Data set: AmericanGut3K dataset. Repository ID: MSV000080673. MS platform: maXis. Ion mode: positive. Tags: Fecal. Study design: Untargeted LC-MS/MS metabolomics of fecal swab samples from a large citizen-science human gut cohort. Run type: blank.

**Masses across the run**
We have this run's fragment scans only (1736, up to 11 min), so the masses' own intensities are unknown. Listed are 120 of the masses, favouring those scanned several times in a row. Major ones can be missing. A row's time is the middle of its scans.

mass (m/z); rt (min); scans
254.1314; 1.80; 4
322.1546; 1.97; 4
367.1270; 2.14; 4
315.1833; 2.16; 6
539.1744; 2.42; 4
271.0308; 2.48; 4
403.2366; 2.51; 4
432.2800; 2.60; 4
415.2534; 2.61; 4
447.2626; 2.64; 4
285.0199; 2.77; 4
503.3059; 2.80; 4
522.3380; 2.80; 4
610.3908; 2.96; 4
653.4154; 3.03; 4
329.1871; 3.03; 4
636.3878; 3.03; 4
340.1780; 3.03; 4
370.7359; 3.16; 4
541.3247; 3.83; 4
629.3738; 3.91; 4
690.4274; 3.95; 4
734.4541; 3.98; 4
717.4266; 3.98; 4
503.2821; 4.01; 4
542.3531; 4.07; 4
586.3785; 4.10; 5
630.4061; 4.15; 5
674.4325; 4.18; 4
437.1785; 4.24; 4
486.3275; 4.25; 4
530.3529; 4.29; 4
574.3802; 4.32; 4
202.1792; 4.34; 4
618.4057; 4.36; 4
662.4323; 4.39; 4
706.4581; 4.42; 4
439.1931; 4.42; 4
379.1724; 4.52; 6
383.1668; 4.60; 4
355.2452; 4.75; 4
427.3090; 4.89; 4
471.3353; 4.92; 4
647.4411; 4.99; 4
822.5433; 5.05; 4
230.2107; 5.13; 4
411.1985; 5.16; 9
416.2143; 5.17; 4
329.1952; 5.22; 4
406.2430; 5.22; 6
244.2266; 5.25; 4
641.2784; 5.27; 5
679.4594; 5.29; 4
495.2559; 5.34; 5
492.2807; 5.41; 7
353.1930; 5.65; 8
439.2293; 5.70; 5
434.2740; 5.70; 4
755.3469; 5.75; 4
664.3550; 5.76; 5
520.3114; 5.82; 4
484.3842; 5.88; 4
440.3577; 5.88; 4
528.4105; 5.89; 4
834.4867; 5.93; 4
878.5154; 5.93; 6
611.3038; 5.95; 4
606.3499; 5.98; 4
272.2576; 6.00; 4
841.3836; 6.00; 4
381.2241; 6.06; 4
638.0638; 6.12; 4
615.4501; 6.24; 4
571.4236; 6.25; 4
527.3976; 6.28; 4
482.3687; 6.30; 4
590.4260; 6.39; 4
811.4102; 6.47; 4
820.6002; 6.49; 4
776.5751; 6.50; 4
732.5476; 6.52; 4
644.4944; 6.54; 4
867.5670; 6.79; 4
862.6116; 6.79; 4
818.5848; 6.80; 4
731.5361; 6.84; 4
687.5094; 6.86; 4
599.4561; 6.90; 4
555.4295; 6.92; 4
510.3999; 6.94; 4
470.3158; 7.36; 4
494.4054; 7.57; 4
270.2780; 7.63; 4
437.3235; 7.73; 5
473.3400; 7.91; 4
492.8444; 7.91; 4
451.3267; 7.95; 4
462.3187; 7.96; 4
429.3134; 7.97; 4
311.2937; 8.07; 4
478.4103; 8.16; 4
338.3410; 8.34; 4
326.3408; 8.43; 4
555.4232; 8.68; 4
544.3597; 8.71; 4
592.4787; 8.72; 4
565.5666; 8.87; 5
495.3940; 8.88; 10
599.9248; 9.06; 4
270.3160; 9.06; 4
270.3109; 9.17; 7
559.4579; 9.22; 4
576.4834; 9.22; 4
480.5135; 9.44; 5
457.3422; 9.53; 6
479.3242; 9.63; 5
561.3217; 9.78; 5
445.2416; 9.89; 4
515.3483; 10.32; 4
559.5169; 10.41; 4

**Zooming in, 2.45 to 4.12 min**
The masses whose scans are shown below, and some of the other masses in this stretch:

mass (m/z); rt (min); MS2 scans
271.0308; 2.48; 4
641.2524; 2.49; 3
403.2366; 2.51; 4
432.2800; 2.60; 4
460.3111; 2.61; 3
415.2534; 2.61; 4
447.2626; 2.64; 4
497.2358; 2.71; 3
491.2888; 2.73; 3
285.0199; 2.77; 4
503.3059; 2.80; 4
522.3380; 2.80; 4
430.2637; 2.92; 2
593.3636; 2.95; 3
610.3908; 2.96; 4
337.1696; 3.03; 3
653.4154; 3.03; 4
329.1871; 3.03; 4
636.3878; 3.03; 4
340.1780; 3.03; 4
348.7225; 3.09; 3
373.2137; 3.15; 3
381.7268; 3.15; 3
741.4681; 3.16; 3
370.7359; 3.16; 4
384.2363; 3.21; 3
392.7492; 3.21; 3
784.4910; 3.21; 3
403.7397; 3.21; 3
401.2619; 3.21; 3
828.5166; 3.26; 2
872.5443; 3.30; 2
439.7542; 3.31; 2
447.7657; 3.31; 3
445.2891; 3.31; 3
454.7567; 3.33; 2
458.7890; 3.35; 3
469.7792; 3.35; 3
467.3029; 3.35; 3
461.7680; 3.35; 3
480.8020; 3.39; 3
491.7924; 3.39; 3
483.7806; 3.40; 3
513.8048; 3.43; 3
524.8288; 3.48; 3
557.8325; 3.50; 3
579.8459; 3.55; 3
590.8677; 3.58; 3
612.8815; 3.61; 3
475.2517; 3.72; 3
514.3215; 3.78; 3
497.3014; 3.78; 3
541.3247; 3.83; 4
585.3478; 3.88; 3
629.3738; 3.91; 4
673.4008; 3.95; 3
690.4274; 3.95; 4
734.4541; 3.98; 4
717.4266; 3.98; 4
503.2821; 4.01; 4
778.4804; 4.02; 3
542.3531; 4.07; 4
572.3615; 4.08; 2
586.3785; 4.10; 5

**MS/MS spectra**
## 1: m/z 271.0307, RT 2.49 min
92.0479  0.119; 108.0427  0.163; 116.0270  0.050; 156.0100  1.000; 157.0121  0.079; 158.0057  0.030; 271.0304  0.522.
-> Level 2: sulfamethizole | C9H10N4O2S2 | [M+H]+ | Cc1nnc(NS(=O)(=O)c2ccc(N)cc2)s1. Belongs to Benzenoids > Benzene and substituted derivatives.
Assigned peaks:
m/z 271.0304 precursor
m/z 156.0100 C4H4N4OS+•
m/z 116.0270 C3H6N3S+
m/z 108.0427 C4H4N4+•

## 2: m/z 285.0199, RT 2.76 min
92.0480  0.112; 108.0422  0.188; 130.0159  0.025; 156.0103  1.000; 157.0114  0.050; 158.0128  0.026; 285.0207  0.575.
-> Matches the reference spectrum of Sulfachloropyridazine. Formula C10H9ClN4O2S, ion [M+H]+, structure Nc1ccc(S(=O)(=O)Nc2ccc(Cl)nn2)cc1. Ambiguous: Sulfaclozine (Nc1ccc(S(=O)(=O)Nc2cncc(Cl)n2)cc1) fits too. Class: Benzenoids > Benzene and substituted derivatives.
Assigned peaks:
m/z 285.0207 precursor
m/z 156.0103 C6H6NO2S+
m/z 130.0159 C4H5ClN3+
m/z 108.0422 C4H4N4+•

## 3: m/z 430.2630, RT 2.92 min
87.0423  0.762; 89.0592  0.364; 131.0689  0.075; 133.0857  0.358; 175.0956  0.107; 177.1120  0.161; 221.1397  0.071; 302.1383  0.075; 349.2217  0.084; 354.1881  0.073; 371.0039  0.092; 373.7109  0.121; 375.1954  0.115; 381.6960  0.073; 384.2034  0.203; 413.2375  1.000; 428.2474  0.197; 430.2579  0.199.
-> Ion C18H40NO10+, likely [M+NH4]+ of C18H36O10; structure open. (p = 0.92).
Assigned peaks:
m/z 413.2375 C18H37O10+
m/z 349.2217 C17H33O7+
m/z 175.0956 C8H15O4+
m/z 89.0592 C4H9O2+
Possible structures for C18H36O10 [M+NH4]+ (probability):
CC(=O)OCCOCCOCCOCCOCCOCCOCCOCCO (in silico) (0.20)
none of these (0.80)

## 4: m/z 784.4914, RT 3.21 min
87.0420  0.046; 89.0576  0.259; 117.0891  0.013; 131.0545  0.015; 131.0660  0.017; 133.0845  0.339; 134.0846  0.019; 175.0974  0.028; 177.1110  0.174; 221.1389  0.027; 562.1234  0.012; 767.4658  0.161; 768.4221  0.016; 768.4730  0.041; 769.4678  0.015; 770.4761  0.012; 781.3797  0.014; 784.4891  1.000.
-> Tentative composition C34H74NO18+. This scan alone may not settle the call.

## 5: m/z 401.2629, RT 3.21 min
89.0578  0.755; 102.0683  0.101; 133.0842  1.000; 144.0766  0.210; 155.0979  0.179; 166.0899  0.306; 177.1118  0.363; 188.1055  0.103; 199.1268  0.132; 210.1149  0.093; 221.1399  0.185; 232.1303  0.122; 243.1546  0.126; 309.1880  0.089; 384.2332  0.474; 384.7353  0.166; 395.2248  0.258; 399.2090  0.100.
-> Tentative composition C20H37N2O6+. This scan alone may not settle the call. Much of the strong signal is not assigned to this ion.

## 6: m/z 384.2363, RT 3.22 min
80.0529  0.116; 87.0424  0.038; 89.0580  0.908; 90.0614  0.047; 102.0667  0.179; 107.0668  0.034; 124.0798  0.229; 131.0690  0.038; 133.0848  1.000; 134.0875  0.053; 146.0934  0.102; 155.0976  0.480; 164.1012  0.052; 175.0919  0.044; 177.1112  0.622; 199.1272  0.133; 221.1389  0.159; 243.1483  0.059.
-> Tentative composition C20H34NO6+. This scan alone may not settle the call. (p = 0.84).
Assigned peaks:
m/z 221.1389 C10H21O5+

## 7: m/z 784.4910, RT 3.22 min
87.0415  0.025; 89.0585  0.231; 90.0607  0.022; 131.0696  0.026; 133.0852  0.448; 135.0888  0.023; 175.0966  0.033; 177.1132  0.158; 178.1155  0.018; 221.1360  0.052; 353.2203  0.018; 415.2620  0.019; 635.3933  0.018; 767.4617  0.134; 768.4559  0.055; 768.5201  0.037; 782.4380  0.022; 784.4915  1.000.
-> Likely HO-PEG17-OH, OCCOCCOCCOCCOCCOCCOCCOCCOCCOCCOCCOCCOCCOCCOCCOCCOCCO (C34H70O18, [M+NH4]+). (p = 0.79). Likely class: Organooxygen compounds.
Assigned peaks:
m/z 784.4915 precursor
m/z 768.4559 C33H70NO18+
m/z 767.4617 C34H71O18+
m/z 415.2620 C29H35O2+
m/z 175.0966 C8H15O4+
m/z 131.0696 C6H11O3+
m/z 89.0585 C4H9O2+ from *CCOCCO
Possible structures for C34H70O18 [M+NH4]+ (probability):
HO-PEG17-OH, OCCOCCOCCOCCOCCOCCOCCOCCOCCOCCOCCOCCOCCOCCOCCOCCOCCO (0.79)
none of these (0.21)

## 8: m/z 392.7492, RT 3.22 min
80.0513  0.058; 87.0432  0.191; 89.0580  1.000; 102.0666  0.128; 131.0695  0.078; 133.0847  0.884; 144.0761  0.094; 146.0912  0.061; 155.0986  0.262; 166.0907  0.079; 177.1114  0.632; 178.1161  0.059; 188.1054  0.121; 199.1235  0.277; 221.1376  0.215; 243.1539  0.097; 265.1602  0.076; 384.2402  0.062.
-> Low-mass fragments fit 146.0912 C5H12N3O2+, 144.0761 C5H10N3O2+, 87.0432 C4H7O2+. No confident formula. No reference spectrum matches.

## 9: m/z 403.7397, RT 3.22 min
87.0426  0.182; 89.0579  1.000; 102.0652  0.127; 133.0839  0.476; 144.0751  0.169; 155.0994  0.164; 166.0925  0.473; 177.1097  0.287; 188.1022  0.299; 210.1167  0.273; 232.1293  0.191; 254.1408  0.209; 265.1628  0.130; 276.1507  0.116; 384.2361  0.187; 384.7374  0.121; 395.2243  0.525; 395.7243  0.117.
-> Low-mass fragments fit 102.0652 C3H8N3O+. No confident formula. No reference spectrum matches.

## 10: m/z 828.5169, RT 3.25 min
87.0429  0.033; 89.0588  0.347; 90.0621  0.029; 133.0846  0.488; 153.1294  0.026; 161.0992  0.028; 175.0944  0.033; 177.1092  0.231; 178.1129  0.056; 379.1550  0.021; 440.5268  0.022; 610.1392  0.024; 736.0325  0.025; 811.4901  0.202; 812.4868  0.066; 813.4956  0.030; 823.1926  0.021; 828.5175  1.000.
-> Tentative composition C36H78NO19+. This scan alone may not settle the call.

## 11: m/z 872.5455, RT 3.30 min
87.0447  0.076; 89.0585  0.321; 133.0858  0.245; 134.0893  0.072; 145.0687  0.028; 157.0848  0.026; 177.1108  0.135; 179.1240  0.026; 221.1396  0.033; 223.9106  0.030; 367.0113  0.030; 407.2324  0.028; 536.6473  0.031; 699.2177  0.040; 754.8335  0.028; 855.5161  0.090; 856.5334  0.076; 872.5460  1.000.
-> Likely OCCOCCOCCOCCOCCOCCOCCOCCOCCOCCOCCOCCOCCOCCOCCOCCOCCOCCOCCO (C38H78O20, [M+NH4]+). (p = 0.73).
Assigned peaks:
m/z 872.5460 precursor
m/z 855.5161 C38H79O20+
m/z 221.1396 C13H19NO2+•
m/z 157.0848 C8H13O3+
m/z 89.0585 C4H9O2+ from *CCOCCO
m/z 87.0447 C4H7O2+
Possible structures for C38H78O20 [M+NH4]+ (probability):
OCCOCCOCCOCCOCCOCCOCCOCCOCCOCCOCCOCCOCCOCCOCCOCCOCCOCCOCCO (0.73)
none of these (0.27)

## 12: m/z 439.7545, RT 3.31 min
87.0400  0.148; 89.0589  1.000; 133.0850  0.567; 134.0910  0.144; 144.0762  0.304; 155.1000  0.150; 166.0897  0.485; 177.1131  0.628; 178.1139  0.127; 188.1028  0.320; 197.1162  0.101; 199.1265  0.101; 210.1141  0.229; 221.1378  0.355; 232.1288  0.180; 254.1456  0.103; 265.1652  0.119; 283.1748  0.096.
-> Low-mass fragments fit 144.0762 C5H10N3O2+, 89.0589 C4H9O2+. Often a marker: 89.0589 (polyethylene glycol unit); isomers are possible. No confident formula. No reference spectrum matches.

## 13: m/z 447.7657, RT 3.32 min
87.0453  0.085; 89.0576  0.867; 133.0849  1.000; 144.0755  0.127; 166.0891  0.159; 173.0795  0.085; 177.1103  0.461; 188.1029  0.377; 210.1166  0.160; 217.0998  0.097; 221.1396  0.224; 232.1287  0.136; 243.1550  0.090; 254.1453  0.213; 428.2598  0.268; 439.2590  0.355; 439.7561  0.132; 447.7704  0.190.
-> Low-mass fragments fit 144.0755 C5H10N3O2+. No confident formula. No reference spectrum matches.

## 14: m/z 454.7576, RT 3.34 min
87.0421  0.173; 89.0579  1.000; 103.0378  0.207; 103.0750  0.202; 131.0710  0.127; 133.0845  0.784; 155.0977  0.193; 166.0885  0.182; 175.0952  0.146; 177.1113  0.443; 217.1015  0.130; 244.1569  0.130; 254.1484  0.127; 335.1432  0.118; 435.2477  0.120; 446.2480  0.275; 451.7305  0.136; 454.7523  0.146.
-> Low-mass fragments fit 131.0710 C6H11O3+, 103.0378 C4H7O3+. No confident formula. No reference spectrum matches.

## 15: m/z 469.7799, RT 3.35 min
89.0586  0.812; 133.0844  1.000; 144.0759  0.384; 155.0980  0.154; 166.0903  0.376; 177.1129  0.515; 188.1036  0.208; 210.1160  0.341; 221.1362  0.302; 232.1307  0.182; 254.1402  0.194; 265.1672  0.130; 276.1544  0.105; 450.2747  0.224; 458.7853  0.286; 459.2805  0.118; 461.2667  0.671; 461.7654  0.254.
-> Low-mass fragments fit 144.0759 C5H10N3O2+, 89.0586 C4H9O2+. Often a marker: 89.0586 (polyethylene glycol unit); isomers are possible. No confident formula. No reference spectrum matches.

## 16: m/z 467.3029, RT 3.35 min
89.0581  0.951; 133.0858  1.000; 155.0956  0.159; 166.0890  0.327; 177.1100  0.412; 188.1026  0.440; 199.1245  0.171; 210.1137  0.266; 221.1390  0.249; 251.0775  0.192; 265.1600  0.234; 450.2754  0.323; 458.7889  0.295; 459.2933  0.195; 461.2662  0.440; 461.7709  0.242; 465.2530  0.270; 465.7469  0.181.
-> Tentative composition C26H43O7+. This scan alone may not settle the call. Much of the strong signal is not assigned to this ion.

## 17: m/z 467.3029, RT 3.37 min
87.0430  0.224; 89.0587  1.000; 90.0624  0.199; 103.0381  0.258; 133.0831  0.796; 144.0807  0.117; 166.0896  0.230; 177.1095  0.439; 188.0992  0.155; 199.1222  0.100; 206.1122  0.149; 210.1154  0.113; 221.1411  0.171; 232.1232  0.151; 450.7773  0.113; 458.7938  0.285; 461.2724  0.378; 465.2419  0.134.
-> Tentative composition C26H43O7+. This scan alone may not settle the call. Much of the strong signal is not assigned to this ion.

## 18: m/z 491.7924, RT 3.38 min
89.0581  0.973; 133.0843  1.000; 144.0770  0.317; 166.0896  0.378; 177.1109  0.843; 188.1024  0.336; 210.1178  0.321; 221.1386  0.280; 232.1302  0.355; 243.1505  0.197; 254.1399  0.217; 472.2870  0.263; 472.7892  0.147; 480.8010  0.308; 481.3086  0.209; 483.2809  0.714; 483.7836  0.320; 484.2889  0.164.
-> No confident formula. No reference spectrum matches.

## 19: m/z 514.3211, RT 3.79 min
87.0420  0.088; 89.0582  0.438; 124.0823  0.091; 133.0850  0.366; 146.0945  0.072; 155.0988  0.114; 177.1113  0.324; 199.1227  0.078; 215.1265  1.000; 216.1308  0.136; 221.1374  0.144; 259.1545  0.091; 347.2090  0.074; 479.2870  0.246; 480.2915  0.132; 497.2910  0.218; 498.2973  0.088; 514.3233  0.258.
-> Ion C23H48NO11+, likely [M+NH4]+ of C23H44O11; structure open. (p = 0.91).
Assigned peaks:
m/z 514.3233 precursor
m/z 479.2870 C23H43O10+
m/z 259.1545 C13H23O5+
m/z 221.1374 C10H21O5+
m/z 215.1265 C11H19O4+
Possible structures for C23H44O11 [M+NH4]+ (probability):
O=C(O)CCCCCCCC(=O)OCCOCCOCCOCCOCCOCCOCCO (in silico) (0.18)
none of these (0.82)

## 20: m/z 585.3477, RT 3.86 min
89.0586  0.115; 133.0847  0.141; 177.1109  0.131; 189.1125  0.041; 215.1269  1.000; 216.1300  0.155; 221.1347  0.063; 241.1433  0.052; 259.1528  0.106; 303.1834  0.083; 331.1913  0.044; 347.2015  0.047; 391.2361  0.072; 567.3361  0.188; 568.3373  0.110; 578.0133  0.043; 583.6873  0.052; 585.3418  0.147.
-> Ion C27H53O13+, likely [M+H]+ of C27H52O13; structure open. (p = 0.93).
Assigned peaks:
m/z 585.3418 precursor
m/z 567.3361 C27H51O12+
m/z 259.1528 C13H23O5+
m/z 241.1433 C13H21O4+
m/z 215.1269 C11H19O4+
m/z 189.1125 C9H17O4+
m/z 89.0586 C4H9O2+
Possible structures for C27H52O13 [M+H]+ (probability):
O=C(O)CCCCCCCC(=O)OCCOCCOCCOCCOCCOCCOCCOCCOCCO (in silico) (0.17)
O=C(CCCCCCCC(=O)OCCOCCOCCOCCOCCO)OCCOCCOCCOCCO (in silico) (0.04)
none of these (0.79)

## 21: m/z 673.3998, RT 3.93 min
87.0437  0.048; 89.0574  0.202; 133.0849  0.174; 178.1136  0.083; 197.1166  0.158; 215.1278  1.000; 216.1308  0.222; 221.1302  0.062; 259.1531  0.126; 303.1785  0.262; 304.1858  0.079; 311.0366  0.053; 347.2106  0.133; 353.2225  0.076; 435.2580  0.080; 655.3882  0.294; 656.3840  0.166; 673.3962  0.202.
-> Ion C31H61O15+, likely [M+H]+ of C31H60O15; structure open. (p = 0.94).
Assigned peaks:
m/z 673.3962 precursor
m/z 655.3882 C31H59O14+
m/z 435.2580 C21H39O9+
m/z 303.1785 C15H27O6+
m/z 259.1531 C13H23O5+
m/z 215.1278 C11H19O4+
m/z 197.1166 C11H17O3+
m/z 87.0437 C4H7O2+
Possible structures for C31H60O15 [M+H]+ (probability):
O=C(O)CCCCCCCC(=O)OCCOCCOCCOCCOCCOCCOCCOCCOCCOCCOCCO (in silico) (0.22)
none of these (0.78)

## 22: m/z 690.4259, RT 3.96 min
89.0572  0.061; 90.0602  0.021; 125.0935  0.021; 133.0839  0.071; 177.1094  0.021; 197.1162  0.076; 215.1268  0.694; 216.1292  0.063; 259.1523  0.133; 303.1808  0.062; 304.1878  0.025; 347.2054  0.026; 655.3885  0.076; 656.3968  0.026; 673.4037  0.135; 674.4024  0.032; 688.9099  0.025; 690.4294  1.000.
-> Elutes with scan 21, and the two masses fit one molecule, C31H60O15, as [M+H]+ there and [M+NH4]+ here. That would make the ion C31H64NO15+.
Assigned peaks:
m/z 690.4294 precursor
m/z 655.3885 C31H59O14+
m/z 303.1808 C15H27O6+
m/z 259.1523 C13H23O5+
m/z 215.1268 C11H19O4+
m/z 197.1162 C11H17O3+
Possible structures for C31H60O15 [M+NH4]+ (probability):
O=C(O)CCCCCCCC(=O)OCCOCCOCCOCCOCCOCCOCCOCCOCCOCCOCCO (in silico) (0.19)
none of these (0.81)

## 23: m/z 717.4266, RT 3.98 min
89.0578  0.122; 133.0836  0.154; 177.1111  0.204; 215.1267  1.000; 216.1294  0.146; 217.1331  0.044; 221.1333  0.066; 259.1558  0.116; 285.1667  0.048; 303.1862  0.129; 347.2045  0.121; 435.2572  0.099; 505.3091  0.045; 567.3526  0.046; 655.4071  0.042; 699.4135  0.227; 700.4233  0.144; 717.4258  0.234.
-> Ion C33H65O16+, likely [M+H]+ of C33H64O16; structure open. (p = 0.94).
Assigned peaks:
m/z 717.4258 precursor
m/z 699.4135 C33H63O15+
m/z 567.3526 C31H51O9+
m/z 435.2572 C21H39O9+
m/z 347.2045 C17H31O7+
m/z 221.1333 C17H17+
m/z 215.1267 C11H19O4+
Possible structures for C33H64O16 [M+H]+ (probability):
O=C(O)CCCCCCCC(=O)OCCOCCOCCOCCOCCOCCOCCOCCOCCOCCOCCOCCO (in silico) (0.21)
none of these (0.79)

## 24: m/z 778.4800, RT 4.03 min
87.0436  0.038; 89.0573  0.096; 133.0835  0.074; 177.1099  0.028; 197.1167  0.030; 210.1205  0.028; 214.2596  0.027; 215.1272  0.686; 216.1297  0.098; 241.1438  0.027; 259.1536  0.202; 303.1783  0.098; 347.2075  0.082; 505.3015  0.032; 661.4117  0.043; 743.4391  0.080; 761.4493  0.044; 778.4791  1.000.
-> Ion C35H72NO17+, likely [M+NH4]+ of C35H68O17; structure open. (p = 0.93).
Assigned peaks:
m/z 778.4791 precursor
m/z 761.4493 C35H69O17+
m/z 743.4391 C35H67O16+
m/z 661.4117 C34H61O12+
m/z 347.2075 C17H31O7+
m/z 303.1783 C15H27O6+
m/z 259.1536 C13H23O5+
m/z 215.1272 C11H19O4+
m/z 197.1167 C11H17O3+
m/z 87.0436 C4H7O2+
Possible structures for C35H68O17 [M+NH4]+ (probability):
O=C(O)CCCCCCCC(=O)OCCOCCOCCOCCOCCOCCOCCOCCOCCOCCOCCOCCOCCO (in silico) (0.20)
none of these (0.80)

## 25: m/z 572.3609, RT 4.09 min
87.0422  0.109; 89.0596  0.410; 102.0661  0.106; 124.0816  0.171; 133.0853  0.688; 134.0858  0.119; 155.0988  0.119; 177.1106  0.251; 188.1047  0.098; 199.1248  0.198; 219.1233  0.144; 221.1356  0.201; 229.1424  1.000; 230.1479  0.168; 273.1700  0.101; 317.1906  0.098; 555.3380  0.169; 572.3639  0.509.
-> Ion C26H54NO12+, likely [M+NH4]+ of C26H50O12; structure open. (p = 0.93).
Assigned peaks:
m/z 572.3639 precursor
m/z 555.3380 C26H51O12+
m/z 273.1700 C14H25O5+
m/z 229.1424 C12H21O4+
m/z 219.1233 C10H19O5+
m/z 89.0596 C4H9O2+
Possible structures for C26H50O12 [M+NH4]+ (probability):
O=C(O)CCCCCCCCC(=O)OCCOCCOCCOCCOCCOCCOCCOCCO (in silico) (0.17)
O=C(CCCCCCCCC(=O)OCCOCCOCCOCCO)OCCOCCOCCOCCO (0.04)
none of these (0.79)

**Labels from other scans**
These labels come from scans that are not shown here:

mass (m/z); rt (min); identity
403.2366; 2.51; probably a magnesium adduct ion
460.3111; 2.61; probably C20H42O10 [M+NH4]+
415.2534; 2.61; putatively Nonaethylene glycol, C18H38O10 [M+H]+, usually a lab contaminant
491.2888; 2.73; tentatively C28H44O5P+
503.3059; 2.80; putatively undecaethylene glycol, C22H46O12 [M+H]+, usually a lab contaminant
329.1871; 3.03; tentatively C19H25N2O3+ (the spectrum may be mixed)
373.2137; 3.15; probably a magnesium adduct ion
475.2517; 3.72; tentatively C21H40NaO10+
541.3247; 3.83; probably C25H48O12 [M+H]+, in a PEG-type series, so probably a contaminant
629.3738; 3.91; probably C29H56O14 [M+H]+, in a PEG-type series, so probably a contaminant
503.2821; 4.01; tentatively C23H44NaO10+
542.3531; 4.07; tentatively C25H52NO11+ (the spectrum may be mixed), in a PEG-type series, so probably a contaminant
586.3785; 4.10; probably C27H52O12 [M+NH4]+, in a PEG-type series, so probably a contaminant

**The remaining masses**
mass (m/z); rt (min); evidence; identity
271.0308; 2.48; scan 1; putatively sulfamethizole, C9H10N4O2S2 [M+H]+, often an added standard
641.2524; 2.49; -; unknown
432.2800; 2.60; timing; probably [M+NH4]+ of the molecule that gives 415.2534 (putatively Nonaethylene glycol), usually a lab contaminant
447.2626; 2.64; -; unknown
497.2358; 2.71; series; likely a PEG-type polymer or detergent, in a series with steps of C2H4O
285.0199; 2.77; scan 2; putatively Sulfachloropyridazine or an isomer, C10H9ClN4O2S [M+H]+, often an added standard
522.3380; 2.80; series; likely a PEG-type polymer or detergent, in a series with steps of C2H4O
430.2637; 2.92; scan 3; probably C18H36O10 [M+NH4]+
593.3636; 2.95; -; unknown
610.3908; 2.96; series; likely a PEG-type polymer or detergent, in a series with steps of C2H4O
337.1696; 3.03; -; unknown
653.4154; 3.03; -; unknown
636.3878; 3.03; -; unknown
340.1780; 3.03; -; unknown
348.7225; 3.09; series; likely a PEG-type polymer or detergent, in a series with steps of C2H4O
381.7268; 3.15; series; likely a PEG-type polymer or detergent, in a series with steps of C2H4O
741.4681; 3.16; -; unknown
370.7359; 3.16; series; likely a PEG-type polymer or detergent, in a series with steps of C2H4O
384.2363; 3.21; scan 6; tentatively C20H34NO6+
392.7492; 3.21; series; likely a PEG-type polymer or detergent, in a series with steps of C2H4O
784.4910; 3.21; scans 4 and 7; likely HO-PEG17-OH, C34H70O18 [M+NH4]+, usually a lab contaminant
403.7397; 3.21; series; likely a PEG-type polymer or detergent, in a series with steps of C2H4O
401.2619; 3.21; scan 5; tentatively C20H37N2O6+ (the spectrum may be mixed)
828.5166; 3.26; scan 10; tentatively C36H78NO19+, in a PEG-type series, so probably a contaminant
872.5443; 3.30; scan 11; likely OCCOCCOCCOCCOCCOCCOCCOCCOCCOCCOCCOCCOCCOCCOCCOCCOCCOCCOCCO, C38H78O20 [M+NH4]+, usually a lab contaminant
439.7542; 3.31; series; likely a PEG-type polymer or detergent, in a series with steps of C2H4O
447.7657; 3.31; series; likely a PEG-type polymer or detergent, in a series with steps of C2H4O
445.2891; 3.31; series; likely a PEG-type polymer or detergent, in a series with steps of C2H4O
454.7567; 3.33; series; likely a PEG-type polymer or detergent, in a series with steps of C2H4O
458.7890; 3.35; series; likely a PEG-type polymer or detergent, in a series with steps of C2H4O
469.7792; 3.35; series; likely a PEG-type polymer or detergent, in a series with steps of C2H4O
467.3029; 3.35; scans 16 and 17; tentatively C26H43O7+ (the spectrum may be mixed), in a PEG-type series, so probably a contaminant
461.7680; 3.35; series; likely a PEG-type polymer or detergent, in a series with steps of C2H4O
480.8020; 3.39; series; likely a PEG-type polymer or detergent, in a series with steps of C2H4O
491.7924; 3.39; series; likely a PEG-type polymer or detergent, in a series with steps of C2H4O
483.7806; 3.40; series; likely a PEG-type polymer or detergent, in a series with steps of C2H4O
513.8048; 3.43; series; likely a PEG-type polymer or detergent, in a series with steps of C2H4O
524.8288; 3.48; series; likely a PEG-type polymer or detergent, in a series with steps of C2H4O
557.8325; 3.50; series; likely a PEG-type polymer or detergent, in a series with steps of C2H4O
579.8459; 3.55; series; likely a PEG-type polymer or detergent, in a series with steps of C2H4O
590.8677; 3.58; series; likely a PEG-type polymer or detergent, in a series with steps of C2H4O
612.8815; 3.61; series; likely a PEG-type polymer or detergent, in a series with steps of C2H4O
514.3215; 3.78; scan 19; probably C23H44O11 [M+NH4]+
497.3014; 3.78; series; likely a PEG-type polymer or detergent, in a series with steps of C2H4O
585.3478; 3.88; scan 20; probably C27H52O13 [M+H]+, in a PEG-type series, so probably a contaminant
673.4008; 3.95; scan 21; probably C31H60O15 [M+H]+, in a PEG-type series, so probably a contaminant
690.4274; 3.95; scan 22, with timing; probably [M+NH4]+ of the molecule that gives 673.4008 (C31H60O15), in a PEG-type series, so probably a contaminant
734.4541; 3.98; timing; probably [M+NH4]+ of the molecule that gives 717.4266 (C33H64O16), in a PEG-type series, so probably a contaminant
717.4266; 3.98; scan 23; probably C33H64O16 [M+H]+, in a PEG-type series, so probably a contaminant
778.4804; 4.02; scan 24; probably C35H68O17 [M+NH4]+, in a PEG-type series, so probably a contaminant
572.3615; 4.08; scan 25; probably C26H50O12 [M+NH4]+, in a PEG-type series, so probably a contaminant

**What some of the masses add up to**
- At 2.61 min, 2 masses probably come from one molecule, putatively Nonaethylene glycol (C18H38O10), usually a lab contaminant: 415.2534 [M+H]+ and 432.2800 [M+NH4]+.
- At 3.95 min, 2 masses probably come from one molecule, C31H60O15, in a PEG-type series, so probably a contaminant: 673.4008 [M+H]+ and 690.4274 [M+NH4]+.
- At 3.98 min, 2 masses probably come from one molecule, C33H64O16, in a PEG-type series, so probably a contaminant: 717.4266 [M+H]+ and 734.4541 [M+NH4]+.